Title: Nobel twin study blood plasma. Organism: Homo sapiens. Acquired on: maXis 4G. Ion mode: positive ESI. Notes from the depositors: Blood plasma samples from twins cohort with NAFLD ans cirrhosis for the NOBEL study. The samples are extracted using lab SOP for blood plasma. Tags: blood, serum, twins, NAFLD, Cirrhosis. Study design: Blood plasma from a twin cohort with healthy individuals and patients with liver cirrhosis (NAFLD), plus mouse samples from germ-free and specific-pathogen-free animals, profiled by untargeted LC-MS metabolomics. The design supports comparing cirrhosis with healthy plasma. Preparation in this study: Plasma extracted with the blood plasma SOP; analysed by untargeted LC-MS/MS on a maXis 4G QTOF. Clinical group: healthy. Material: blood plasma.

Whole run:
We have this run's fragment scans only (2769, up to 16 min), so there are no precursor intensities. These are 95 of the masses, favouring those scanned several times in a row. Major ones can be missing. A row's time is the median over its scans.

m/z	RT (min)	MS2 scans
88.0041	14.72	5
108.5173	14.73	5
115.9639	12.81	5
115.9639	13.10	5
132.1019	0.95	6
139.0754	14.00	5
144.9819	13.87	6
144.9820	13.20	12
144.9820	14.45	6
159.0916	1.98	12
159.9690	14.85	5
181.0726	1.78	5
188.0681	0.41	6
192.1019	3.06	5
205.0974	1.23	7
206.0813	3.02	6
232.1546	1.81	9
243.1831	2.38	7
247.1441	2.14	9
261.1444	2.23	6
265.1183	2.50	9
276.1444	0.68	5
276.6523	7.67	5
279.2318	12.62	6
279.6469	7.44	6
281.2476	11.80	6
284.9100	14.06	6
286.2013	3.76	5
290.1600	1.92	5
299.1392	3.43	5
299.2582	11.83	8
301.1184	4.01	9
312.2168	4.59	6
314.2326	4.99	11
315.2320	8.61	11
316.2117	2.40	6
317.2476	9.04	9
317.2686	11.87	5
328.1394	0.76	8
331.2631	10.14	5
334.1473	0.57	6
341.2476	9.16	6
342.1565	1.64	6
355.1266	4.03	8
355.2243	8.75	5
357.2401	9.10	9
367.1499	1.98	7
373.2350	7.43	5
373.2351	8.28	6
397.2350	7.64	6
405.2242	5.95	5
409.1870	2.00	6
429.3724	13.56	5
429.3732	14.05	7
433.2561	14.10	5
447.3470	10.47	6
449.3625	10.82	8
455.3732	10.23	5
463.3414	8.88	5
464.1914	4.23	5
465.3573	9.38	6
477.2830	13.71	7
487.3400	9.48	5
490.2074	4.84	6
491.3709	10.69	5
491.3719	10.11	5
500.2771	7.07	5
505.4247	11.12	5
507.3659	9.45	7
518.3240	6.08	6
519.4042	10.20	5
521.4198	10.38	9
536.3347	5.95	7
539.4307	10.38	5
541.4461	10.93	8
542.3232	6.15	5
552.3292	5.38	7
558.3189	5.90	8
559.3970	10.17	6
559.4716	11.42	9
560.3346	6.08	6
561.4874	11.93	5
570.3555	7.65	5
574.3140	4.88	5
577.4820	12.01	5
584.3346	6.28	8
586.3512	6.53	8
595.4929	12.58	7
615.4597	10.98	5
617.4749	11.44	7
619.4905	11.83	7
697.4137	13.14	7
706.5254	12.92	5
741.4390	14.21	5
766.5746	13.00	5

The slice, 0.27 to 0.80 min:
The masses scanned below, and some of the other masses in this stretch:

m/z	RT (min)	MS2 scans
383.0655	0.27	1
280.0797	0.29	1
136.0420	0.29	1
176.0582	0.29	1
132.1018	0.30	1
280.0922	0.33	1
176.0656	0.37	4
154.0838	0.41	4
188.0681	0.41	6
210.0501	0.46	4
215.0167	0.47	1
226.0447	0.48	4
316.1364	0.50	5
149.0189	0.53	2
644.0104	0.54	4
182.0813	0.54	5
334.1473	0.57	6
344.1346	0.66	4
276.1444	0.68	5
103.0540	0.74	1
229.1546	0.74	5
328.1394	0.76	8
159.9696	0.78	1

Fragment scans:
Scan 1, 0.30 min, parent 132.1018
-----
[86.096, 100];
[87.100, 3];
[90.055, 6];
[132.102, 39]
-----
C6H14NO2+; most likely C6H13NO2 as [M+H]+. No structure assigned. Confidence 0.99. Likely class: Carboxylic acids and derivatives.
Ranked candidates for C6H13NO2 [M+H]+: 2-(propylamino)propanoic acid, CCCNC(C)C(=O)O 10% | Leucine, CC(C)CC(N)C(=O)O 9% | none of these 81%
Annotated peaks: 86.096 = C5H12N+ (loss of CH2O2) | 90.055 = C3H8NO2+ (loss of C3H6) | 132.102 = C6H14NO2+ precursor

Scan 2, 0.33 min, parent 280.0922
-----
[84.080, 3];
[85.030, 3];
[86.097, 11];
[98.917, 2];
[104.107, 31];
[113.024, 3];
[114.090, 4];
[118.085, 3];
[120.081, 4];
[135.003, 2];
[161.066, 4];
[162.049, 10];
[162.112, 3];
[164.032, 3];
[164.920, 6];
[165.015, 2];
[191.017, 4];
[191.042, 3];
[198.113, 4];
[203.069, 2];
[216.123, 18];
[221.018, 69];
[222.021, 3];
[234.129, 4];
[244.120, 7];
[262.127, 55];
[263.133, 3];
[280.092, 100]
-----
Glycero-3-phosphocholine, C[N+](C)(C)CCOP(=O)([O-])OCC(O)CO; C8H20NO6P, [M+Na]+. No standard was run. Confidence 0.90. Likely class: Glycerophospholipids.
Ranked candidates for C8H20NO6P [M+Na]+: Glycero-3-phosphocholine, C[N+](C)(C)CCOP(=O)([O-])OCC(O)CO 90% | none of these 10%
Annotated peaks: 84.080 = C5H10N+ | 86.097 = C5H12N+ | 104.107 = C5H14NO+ choline | 114.090 = C6H12NO+ | 120.081 = C8H10N+ | 162.112 = C7H16NO3+ | 221.018 = C5H11NaO6P+ (loss of C3H9N) | 280.092 = C8H20NNaO6P+ precursor

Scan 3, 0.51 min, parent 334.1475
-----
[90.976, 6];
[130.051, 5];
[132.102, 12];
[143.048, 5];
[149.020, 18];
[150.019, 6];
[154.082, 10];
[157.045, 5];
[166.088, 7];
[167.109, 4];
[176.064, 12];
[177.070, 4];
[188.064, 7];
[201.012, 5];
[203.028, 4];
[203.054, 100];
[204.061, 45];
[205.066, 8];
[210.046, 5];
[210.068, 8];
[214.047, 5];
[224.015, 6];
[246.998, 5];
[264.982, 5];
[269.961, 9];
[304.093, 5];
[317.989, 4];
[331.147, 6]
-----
Ion formula probably C18H24NO3S+. A better scan would help confirm this.

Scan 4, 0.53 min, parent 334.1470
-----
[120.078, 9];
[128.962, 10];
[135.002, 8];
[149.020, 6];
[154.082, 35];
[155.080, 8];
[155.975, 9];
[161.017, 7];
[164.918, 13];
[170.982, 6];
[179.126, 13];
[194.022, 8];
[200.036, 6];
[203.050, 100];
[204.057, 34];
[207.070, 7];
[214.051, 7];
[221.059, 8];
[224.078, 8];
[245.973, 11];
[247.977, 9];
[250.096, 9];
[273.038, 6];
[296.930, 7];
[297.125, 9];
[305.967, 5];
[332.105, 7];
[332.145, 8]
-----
Ion formula probably C18H24NO3S+. A better scan would help confirm this. Much of the strong signal is not assigned to this ion.

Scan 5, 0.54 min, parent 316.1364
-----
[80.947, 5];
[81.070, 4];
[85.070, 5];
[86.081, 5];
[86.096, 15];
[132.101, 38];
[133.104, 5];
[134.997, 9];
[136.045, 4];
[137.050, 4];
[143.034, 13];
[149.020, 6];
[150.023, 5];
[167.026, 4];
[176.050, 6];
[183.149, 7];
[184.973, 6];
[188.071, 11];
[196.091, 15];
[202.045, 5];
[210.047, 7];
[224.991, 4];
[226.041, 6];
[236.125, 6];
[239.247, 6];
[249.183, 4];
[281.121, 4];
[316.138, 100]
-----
The ion is C12H23NNaO7+. Another ion of the same compound would help confirm this.

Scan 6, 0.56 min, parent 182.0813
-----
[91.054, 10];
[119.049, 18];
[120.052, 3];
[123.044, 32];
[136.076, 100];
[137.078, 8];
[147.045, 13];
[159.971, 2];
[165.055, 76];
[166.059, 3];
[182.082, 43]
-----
The ion is C9H12NO3+. Confidence 1.00. Likely class: Carboxylic acids and derivatives.
Annotated peaks: 91.054 = C7H7+ (loss of C2H5NO3) | 119.049 = C8H7O+ (loss of CH5NO2) | 123.044 = C7H7O2+ (loss of C2H5NO) | 136.076 = C8H10NO+ (loss of CH2O2) | 147.045 = C9H7O2+ (loss of H2O + NH3) | 165.055 = C9H9O3+ (loss of NH3) | 182.082 = C9H12NO3+ precursor

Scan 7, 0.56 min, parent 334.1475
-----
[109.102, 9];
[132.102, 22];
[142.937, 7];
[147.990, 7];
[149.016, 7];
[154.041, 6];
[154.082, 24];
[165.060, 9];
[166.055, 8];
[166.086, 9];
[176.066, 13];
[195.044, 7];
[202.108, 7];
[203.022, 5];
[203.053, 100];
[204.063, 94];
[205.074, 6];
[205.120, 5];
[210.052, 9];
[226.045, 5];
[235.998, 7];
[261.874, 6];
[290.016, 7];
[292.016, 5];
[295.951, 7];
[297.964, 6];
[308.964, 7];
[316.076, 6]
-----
C18H24NO3S+; most likely C18H23NO3S as [M+H]+. No structure assigned. A better scan would help confirm this. Confidence 0.78.
Annotated peaks: 132.102 = C6H14NO2+ | 166.086 = C9H12NO2+ | 176.066 = C11H12S+• | 203.053 = C12H11OS+

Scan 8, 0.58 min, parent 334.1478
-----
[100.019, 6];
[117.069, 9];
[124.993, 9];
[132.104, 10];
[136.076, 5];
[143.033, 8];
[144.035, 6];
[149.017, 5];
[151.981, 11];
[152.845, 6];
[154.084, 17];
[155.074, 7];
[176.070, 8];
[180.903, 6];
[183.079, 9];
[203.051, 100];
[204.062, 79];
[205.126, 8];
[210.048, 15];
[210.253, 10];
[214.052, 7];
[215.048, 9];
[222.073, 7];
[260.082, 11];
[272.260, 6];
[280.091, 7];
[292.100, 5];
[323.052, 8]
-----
Ion formula probably C18H24NO3S+. A better scan would help confirm this. Much of the strong signal is not assigned to this ion.

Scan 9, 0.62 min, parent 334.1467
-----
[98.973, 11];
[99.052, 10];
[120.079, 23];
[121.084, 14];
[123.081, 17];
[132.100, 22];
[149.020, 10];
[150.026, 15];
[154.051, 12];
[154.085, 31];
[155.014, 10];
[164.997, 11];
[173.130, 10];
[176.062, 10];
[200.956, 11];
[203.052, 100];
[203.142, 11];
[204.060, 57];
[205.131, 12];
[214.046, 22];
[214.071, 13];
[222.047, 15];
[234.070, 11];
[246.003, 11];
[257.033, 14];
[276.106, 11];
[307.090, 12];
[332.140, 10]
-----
Ion formula probably C18H24NO3S+.

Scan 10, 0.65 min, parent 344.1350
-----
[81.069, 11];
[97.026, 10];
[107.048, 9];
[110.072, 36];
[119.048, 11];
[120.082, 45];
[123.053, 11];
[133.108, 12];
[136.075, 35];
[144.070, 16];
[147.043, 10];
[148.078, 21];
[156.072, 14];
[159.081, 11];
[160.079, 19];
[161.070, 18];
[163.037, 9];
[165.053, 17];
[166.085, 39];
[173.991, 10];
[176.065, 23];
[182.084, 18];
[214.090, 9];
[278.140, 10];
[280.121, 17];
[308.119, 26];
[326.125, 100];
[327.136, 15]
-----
Ion formula probably C16H18N5O4+. Confidence 0.57.
Ranked candidates for C16H17N5O4 [M+H]+: COc1ccc(N2CC(O)Cn3c2nc2c3c(=O)[nH]c(=O)n2C)cc1 14% | none of these 86%
Annotated peaks: 81.069 = C6H9+ | 97.026 = C3H3N3O+• | 119.048 = C6H5N3+• | 136.075 = C8H10NO+ | 159.081 = C11H11O+ | 161.070 = C7H7N5+• | 165.053 = C7H7N3O2+• | 166.085 = C7H10N4O+• | 182.084 = C12H10N2+• | 326.125 = C16H16N5O3+ (loss of H2O)

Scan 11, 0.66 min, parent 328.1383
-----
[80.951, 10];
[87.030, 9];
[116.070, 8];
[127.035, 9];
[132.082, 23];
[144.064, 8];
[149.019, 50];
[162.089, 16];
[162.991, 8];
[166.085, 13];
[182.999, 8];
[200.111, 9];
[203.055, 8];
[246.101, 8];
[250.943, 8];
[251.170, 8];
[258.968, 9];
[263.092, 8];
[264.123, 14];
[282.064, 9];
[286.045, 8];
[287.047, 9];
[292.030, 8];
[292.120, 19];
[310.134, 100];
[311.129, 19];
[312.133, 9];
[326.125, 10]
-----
The ion is C15H22NO7+. A better scan would help confirm this. Much of the strong signal is not assigned to this ion.

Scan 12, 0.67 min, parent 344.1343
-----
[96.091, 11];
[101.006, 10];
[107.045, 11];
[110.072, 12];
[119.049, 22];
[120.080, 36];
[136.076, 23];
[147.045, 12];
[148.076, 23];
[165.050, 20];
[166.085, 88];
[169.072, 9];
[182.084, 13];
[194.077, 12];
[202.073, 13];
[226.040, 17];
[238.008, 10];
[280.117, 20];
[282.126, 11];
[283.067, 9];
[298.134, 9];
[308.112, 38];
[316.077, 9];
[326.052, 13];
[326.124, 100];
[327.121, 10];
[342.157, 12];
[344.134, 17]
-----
Ion formula probably C15H22NO8+.

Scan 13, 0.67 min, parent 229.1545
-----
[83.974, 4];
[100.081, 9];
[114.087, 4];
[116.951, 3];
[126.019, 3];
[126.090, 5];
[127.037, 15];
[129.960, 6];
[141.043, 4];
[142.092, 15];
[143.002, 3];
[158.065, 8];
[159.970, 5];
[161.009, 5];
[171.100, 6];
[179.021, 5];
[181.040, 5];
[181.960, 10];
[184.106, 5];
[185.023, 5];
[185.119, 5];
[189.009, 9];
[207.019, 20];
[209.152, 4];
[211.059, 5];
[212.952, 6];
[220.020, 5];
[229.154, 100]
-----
Ion formula probably C11H21N2O3+. A better scan would help confirm this.

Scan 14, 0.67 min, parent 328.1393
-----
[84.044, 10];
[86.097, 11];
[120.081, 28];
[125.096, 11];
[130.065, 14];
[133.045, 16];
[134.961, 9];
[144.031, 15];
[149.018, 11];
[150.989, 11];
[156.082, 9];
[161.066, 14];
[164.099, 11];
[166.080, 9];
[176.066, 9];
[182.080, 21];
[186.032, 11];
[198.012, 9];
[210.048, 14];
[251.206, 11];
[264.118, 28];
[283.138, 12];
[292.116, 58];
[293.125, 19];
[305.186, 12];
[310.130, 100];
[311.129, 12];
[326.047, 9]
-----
Ion formula probably C15H22NO7+.

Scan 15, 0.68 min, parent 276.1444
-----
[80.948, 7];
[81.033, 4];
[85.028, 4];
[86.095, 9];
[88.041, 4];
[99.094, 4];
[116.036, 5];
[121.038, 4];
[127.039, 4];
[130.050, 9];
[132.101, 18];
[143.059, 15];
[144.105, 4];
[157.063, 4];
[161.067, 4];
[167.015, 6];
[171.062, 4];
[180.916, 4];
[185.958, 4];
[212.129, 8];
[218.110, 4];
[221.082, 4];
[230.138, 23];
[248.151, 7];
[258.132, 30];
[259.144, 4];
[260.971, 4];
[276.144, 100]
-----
The ion is C12H22NO6+.

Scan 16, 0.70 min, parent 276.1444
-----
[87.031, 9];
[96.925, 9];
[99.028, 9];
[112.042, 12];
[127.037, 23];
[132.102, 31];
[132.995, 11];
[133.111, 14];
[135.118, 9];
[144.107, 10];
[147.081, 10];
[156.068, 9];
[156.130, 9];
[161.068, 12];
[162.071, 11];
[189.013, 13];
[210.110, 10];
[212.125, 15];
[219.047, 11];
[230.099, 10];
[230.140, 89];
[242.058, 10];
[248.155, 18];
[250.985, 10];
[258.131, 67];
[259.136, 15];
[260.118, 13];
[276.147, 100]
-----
Mass differences fit CH2O2 to 230.140. Fragments with one fitting formula: 132.102 C6H14NO2+. No formula scored well. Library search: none.

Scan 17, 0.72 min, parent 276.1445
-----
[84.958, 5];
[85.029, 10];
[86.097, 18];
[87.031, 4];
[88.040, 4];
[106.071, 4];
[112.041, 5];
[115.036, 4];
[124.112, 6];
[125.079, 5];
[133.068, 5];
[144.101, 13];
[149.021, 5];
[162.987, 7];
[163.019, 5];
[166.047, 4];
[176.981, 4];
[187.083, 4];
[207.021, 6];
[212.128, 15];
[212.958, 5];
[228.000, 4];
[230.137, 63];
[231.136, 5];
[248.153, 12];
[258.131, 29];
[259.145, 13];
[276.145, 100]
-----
The ion is C12H22NO6+.

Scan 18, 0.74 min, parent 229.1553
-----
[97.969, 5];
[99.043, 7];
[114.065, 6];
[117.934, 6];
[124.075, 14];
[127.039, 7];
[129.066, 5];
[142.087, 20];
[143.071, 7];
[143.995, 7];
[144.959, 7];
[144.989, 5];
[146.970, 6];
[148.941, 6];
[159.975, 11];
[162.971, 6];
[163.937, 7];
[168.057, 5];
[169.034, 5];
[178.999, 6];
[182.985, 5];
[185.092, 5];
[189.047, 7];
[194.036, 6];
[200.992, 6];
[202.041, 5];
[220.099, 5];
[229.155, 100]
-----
Ion formula probably C11H21N2O3+. A better scan would help confirm this.

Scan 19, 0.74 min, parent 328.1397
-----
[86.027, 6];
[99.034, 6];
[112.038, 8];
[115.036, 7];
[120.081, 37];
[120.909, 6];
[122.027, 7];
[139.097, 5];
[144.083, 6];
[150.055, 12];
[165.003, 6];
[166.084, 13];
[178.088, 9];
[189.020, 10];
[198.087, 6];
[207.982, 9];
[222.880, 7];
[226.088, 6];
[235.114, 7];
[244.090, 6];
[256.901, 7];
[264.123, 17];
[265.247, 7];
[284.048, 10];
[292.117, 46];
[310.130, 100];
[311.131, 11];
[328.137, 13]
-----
C15H22NO7+; most likely C15H21NO7 as [M+H]+. No structure assigned.

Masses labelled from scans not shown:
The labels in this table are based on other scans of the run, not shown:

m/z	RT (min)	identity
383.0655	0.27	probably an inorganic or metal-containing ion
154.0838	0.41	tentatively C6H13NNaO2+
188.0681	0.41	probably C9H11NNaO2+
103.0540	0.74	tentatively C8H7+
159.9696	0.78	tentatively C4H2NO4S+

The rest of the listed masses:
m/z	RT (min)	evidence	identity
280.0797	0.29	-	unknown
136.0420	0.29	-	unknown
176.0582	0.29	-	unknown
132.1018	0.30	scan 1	probably C6H13NO2 [M+H]+
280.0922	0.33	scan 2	Glycero-3-phosphocholine, C8H20NO6P [M+Na]+
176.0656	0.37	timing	probably [M+2Na-H]+ of the molecule that gives 132.1018 (C6H13NO2)
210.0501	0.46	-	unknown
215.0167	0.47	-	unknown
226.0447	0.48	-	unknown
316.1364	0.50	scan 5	probably C12H23NNaO7+
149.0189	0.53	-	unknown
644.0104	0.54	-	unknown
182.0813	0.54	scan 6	C9H12NO3+
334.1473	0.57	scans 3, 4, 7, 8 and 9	probably C18H23NO3S [M+H]+
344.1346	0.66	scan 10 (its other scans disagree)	tentatively C16H18N5O4+
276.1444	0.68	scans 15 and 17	probably C12H22NO6+
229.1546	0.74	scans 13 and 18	tentatively C11H21N2O3+
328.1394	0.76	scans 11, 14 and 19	probably C15H21NO7 [M+H]+

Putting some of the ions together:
- At 0.30 min, 2 masses probably come from one molecule, C6H13NO2: 132.1018 [M+H]+ and 176.0656 [M+2Na-H]+.